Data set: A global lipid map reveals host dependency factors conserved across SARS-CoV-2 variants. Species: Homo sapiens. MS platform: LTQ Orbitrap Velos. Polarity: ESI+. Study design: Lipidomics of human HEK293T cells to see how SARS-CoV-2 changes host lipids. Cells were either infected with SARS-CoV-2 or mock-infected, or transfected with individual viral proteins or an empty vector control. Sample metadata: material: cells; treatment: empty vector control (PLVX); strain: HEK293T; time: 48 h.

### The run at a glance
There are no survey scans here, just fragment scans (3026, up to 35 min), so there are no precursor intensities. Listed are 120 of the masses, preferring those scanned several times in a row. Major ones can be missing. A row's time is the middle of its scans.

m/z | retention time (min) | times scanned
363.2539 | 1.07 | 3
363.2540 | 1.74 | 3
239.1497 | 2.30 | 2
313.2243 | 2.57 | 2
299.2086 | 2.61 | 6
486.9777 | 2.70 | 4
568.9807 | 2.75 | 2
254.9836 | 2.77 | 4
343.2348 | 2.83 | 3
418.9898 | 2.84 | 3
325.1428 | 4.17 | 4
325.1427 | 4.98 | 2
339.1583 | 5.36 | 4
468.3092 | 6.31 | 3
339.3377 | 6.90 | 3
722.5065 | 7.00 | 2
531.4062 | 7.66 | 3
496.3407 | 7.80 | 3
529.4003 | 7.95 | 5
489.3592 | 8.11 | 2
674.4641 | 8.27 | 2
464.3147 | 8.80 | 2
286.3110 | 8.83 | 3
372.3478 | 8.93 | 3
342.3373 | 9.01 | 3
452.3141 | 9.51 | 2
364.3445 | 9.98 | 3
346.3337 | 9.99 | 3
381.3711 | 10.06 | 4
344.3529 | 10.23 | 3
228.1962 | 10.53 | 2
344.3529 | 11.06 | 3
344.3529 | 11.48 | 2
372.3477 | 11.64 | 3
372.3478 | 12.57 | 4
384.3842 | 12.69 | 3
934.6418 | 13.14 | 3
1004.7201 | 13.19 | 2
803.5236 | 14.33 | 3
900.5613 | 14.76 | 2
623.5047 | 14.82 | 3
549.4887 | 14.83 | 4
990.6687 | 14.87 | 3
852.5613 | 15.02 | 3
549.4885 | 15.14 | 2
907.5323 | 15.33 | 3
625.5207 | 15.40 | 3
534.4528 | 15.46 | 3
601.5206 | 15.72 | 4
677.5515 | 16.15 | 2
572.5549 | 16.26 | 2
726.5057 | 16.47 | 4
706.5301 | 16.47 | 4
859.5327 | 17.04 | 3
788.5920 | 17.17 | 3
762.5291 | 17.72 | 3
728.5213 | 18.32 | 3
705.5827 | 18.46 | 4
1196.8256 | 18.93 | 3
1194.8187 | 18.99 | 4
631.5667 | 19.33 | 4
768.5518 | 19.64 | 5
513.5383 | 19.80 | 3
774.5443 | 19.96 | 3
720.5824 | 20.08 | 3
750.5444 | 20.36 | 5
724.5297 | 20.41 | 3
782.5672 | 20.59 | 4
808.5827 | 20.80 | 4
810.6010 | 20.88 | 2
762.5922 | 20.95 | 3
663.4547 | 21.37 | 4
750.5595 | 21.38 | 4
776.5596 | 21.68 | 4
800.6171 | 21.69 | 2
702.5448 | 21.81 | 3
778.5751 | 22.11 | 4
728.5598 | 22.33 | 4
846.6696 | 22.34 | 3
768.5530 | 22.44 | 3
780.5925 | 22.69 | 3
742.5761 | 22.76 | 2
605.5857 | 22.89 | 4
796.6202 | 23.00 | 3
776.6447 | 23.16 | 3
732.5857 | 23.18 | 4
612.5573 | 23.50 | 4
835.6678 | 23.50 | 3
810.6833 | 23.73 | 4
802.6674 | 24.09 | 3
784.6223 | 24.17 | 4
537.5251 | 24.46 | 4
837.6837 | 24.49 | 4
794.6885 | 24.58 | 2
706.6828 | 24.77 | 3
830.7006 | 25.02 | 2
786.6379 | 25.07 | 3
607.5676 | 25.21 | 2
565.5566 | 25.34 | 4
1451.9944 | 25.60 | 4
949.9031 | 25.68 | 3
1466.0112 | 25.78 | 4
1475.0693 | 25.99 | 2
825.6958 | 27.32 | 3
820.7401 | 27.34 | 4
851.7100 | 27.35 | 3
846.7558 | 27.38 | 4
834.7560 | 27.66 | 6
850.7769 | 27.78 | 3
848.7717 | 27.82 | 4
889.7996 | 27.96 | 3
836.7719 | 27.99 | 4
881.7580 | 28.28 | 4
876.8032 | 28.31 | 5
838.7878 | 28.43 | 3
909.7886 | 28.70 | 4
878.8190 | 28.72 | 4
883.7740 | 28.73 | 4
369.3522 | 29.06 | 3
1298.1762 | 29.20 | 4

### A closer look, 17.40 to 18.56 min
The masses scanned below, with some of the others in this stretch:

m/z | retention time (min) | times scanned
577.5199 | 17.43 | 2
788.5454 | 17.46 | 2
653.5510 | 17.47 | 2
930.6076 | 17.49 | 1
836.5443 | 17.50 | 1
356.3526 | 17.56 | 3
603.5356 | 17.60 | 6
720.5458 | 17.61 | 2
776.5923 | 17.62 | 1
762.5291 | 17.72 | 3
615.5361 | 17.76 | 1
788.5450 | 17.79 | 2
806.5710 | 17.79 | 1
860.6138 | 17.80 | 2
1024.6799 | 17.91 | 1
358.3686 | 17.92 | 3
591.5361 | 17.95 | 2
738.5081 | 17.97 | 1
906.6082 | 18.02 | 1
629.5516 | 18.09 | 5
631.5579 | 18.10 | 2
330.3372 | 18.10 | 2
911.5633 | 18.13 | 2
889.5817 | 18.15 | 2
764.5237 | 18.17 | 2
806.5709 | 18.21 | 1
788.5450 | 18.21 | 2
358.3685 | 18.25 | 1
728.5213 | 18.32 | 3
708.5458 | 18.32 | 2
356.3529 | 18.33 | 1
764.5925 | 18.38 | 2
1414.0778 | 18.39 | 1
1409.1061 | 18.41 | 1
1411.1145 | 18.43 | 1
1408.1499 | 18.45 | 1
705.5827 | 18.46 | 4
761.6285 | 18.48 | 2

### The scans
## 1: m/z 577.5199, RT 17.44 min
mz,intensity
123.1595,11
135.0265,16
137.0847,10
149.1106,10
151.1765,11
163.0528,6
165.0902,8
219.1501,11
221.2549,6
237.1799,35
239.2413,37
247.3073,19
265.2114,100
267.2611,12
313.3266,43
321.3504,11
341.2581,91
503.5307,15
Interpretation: Composition C37H69O4+; not identified further. This scan alone may not settle the call. Some main peaks are unassigned, so the spectrum may be mixed.

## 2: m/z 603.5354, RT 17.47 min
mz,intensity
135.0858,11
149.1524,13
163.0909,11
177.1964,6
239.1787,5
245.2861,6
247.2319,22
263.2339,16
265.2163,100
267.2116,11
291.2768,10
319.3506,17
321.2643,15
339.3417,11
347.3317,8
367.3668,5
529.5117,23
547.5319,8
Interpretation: Tentative composition C39H71O4+. Some main peaks are unassigned, so the spectrum may be mixed.

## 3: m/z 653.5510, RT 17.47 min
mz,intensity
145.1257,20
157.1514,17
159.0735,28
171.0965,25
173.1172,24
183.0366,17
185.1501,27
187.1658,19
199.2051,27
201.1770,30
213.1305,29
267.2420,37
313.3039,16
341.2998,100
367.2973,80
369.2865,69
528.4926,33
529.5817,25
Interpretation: Composition C43H73O4+; not identified further. This scan alone may not settle the call. Some main peaks are unassigned, so the spectrum may be mixed.

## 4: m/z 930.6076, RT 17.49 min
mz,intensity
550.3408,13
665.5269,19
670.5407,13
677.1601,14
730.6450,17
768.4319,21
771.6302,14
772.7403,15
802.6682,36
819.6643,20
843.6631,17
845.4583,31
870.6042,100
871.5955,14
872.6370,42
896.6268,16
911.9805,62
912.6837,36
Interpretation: Tentative composition C49H89NO13P+. Some main peaks are unassigned, so the spectrum may be mixed.

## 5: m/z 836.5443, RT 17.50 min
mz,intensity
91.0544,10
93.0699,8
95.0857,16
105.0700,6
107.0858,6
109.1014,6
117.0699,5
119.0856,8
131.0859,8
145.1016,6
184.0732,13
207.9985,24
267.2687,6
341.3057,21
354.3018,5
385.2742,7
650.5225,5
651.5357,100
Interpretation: Tentatively the lipid PS 40:6 (C46H78NO10P, [M+H]+).
Peaks: 91.0544 C7H7+; 93.0699 C7H9+; 95.0857 C7H11+; 105.0700 C8H9+; 107.0858 C8H11+; 109.1014 C8H13+; 117.0699 C9H9+; 119.0856 C9H11+; 131.0859 C10H11+; 145.1016 C11H13+; 184.0732 C5H15NO4P+; 267.2687 C18H35O+; 341.3057 C21H41O3+; 354.3018 C21H40NO3+; 385.2742 C25H37O3+

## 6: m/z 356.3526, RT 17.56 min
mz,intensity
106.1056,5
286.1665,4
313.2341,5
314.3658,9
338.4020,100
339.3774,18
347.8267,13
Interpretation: Tentative composition C22H46NO2+. Some main peaks are unassigned, so the spectrum may be mixed.

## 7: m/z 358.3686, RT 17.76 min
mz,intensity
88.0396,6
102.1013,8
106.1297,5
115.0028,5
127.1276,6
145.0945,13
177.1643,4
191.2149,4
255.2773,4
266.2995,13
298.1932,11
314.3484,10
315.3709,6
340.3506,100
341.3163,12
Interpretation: Tentative composition C22H48NO2+. This scan alone may not settle the call.

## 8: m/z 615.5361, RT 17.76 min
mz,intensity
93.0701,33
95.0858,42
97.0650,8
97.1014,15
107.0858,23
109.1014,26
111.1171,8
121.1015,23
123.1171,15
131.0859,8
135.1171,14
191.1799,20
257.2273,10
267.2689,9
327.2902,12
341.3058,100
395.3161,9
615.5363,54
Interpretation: Tentative composition C40H71O4+.
Peaks: 93.0701 C7H9+; 95.0858 C7H11+; 97.0650 C6H9O+; 97.1014 C7H13+; 107.0858 C8H11+; 109.1014 C8H13+; 111.1171 C8H15+; 121.1015 C9H13+; 123.1171 C9H15+; 131.0859 C10H11+; 135.1171 C10H15+; 191.1799 C14H23+; 257.2273 C19H29+; 267.2689 C18H35O+; 327.2902 C20H39O3+; 341.3058 C21H41O3+; 395.3161 C24H43O4+; 615.5363 precursor

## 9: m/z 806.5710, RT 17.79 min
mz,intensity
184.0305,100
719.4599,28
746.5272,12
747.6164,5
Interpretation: Probably PC 38:6, C46H80NO8P, as [M+H]+.
Peaks: 746.5272 C44H75O7P+•

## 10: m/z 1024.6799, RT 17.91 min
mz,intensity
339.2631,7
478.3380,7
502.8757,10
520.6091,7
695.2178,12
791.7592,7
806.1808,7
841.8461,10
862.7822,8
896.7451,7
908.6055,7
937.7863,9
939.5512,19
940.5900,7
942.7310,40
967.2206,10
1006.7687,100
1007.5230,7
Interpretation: Tentative composition C52H98NO18+. This scan alone may not settle the call. Some main peaks are unassigned, so the spectrum may be mixed.

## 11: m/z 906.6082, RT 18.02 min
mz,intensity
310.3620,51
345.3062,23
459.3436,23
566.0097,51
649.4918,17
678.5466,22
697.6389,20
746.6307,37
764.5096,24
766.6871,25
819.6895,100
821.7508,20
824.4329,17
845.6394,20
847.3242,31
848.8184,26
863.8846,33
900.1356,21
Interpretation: Tentative composition C47H89NO13P+. This scan alone may not settle the call. Some main peaks are unassigned, so the spectrum may be mixed.

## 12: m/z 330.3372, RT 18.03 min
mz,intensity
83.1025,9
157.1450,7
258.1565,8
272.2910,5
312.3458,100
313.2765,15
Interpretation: Tentative composition C20H44NO2+. Some main peaks are unassigned, so the spectrum may be mixed.

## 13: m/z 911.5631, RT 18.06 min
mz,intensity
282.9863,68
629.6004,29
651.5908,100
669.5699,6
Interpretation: Ion C47H85NaO13P+, likely [M+Na]+ of C47H85O13P; structure open. This scan alone may not settle the call.
Peaks: 651.5908 C39H80NaO5+

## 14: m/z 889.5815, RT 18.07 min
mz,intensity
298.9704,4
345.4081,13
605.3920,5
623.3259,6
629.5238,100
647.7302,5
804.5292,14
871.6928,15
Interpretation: Elutes with scan 13, and together they fit one molecule, C47H85O13P, as [M+Na]+ there and [M+H]+ here. Tentatively the lipid PI 38:3 (C47H85O13P, [M+H]+). This scan alone may not settle the call.

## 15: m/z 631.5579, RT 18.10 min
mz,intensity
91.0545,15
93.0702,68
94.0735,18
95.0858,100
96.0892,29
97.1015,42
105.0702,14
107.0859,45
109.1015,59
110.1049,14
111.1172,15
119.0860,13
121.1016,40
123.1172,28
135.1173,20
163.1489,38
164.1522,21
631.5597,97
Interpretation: Candidate ion formulas, none certain: C43H71N2O+ 0.10. By mass alone: 163.1489 C12H19+, 135.1173 C10H15+, 123.1172 C9H15+, 121.1016 C9H13+, 119.0860 C9H11+, 111.1172 C8H15+, 109.1015 C8H13+, 107.0859 C8H11+, 105.0702 C8H9+, 97.1015 C7H13+, 95.0858 C7H11+, 93.0702 C7H9+, 91.0545 C7H7+.

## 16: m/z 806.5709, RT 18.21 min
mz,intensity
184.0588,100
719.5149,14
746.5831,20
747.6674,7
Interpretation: Tentative composition C46H81NO8P+.

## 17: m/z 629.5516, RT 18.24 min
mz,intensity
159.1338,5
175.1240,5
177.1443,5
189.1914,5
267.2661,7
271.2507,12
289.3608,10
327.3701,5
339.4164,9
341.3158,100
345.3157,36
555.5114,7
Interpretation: Tentative composition C41H73O4+. Some main peaks are unassigned, so the spectrum may be mixed.

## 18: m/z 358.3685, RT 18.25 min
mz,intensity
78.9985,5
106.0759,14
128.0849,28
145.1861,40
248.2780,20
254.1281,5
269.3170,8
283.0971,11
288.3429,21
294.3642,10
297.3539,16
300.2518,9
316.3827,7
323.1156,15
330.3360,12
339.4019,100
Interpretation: Tentative composition C22H48NO2+.

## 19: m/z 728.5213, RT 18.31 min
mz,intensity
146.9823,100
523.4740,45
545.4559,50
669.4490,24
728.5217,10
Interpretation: Ion C38H76NNaO8P+, likely [M+Na]+ of C38H76NO8P; structure open. Class: Glycerophospholipids.
Peaks: 146.9823 C2H5NaO4P+; 523.4740 C33H63O4+; 545.4559 C33H62NaO4+; 669.4490 C35H67NaO8P+; 728.5217 precursor

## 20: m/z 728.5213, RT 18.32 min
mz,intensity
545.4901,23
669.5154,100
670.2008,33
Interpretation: Composition C38H76NNaO8P+; not identified further. This scan alone may not settle the call.

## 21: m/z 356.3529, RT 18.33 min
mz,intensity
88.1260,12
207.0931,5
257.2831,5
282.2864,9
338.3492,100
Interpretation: Tentative composition C22H46NO2+. Some main peaks are unassigned, so the spectrum may be mixed.

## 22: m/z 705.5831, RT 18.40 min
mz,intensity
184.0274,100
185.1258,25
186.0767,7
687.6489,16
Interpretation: Tentative composition C47H77O4+. This scan alone may not settle the call. Some main peaks are unassigned, so the spectrum may be mixed.

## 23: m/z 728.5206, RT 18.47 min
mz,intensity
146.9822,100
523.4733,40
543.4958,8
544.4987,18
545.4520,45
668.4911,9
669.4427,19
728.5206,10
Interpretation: Ion C38H76NNaO8P+, likely [M+Na]+ of C38H76NO8P; structure open.
Peaks: 146.9822 C2H5NaO4P+; 523.4733 C33H63O4+; 728.5206 precursor

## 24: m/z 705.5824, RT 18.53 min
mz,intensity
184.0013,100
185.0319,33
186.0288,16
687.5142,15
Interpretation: Tentative composition C47H77O4+. This scan alone may not settle the call. Some main peaks are unassigned, so the spectrum may be mixed.

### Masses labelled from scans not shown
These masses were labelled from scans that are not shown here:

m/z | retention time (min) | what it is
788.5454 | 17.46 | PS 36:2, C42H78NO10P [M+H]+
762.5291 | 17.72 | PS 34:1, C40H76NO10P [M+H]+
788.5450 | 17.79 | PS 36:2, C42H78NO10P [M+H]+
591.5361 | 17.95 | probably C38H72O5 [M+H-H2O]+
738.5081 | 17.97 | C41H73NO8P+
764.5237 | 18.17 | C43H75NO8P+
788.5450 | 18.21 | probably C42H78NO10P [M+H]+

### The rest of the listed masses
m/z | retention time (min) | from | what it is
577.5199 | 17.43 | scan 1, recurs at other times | probably C37H69O4+ (the spectrum may be mixed) (perhaps background, or a peak's tail)
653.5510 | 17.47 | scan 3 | probably C43H73O4+ (the spectrum may be mixed)
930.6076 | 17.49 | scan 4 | tentatively C49H89NO13P+ (the spectrum may be mixed)
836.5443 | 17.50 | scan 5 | tentatively PS 40:6, C46H78NO10P [M+H]+
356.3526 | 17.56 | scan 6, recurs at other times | tentatively C22H46NO2+ (the spectrum may be mixed) (perhaps background, or a peak's tail)
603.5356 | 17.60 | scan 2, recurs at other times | tentatively C39H71O4+ (the spectrum may be mixed) (perhaps background, or a peak's tail)
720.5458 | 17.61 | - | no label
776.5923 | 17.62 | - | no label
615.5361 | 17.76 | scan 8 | tentatively C40H71O4+
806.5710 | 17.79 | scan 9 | likely PC 38:6, C46H80NO8P [M+H]+
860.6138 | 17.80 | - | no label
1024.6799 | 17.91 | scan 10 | tentatively C52H98NO18+ (the spectrum may be mixed)
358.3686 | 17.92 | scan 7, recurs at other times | tentatively C22H48NO2+ (perhaps background, or a peak's tail)
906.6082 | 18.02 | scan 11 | tentatively C47H89NO13P+ (the spectrum may be mixed)
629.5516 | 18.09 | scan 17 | tentatively C41H73O4+ (the spectrum may be mixed)
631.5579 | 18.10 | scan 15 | no label
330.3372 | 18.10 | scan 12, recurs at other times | tentatively C20H44NO2+ (the spectrum may be mixed) (perhaps background, or a peak's tail)
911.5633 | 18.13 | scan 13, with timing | probably [M+Na]+ of the molecule that gives 889.5817 (tentatively PI 38:3)
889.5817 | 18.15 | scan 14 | tentatively PI 38:3, C47H85O13P [M+H]+
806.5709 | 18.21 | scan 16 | tentatively C46H81NO8P+
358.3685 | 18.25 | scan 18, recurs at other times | tentatively C22H48NO2+ (perhaps background, or a peak's tail)
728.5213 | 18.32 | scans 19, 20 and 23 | probably C38H76NO8P [M+Na]+
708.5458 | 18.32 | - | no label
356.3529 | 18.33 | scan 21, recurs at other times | tentatively C22H46NO2+ (the spectrum may be mixed) (perhaps background, or a peak's tail)
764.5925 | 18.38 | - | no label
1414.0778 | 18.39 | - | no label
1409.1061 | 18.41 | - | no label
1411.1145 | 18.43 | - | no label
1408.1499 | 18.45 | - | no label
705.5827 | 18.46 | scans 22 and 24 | tentatively C47H77O4+ (the spectrum may be mixed)
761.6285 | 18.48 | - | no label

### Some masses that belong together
- At 18.15 min, 2 masses probably come from one molecule, tentatively PI 38:3 (C47H85O13P): 889.5817 [M+H]+ and 911.5633 [M+Na]+.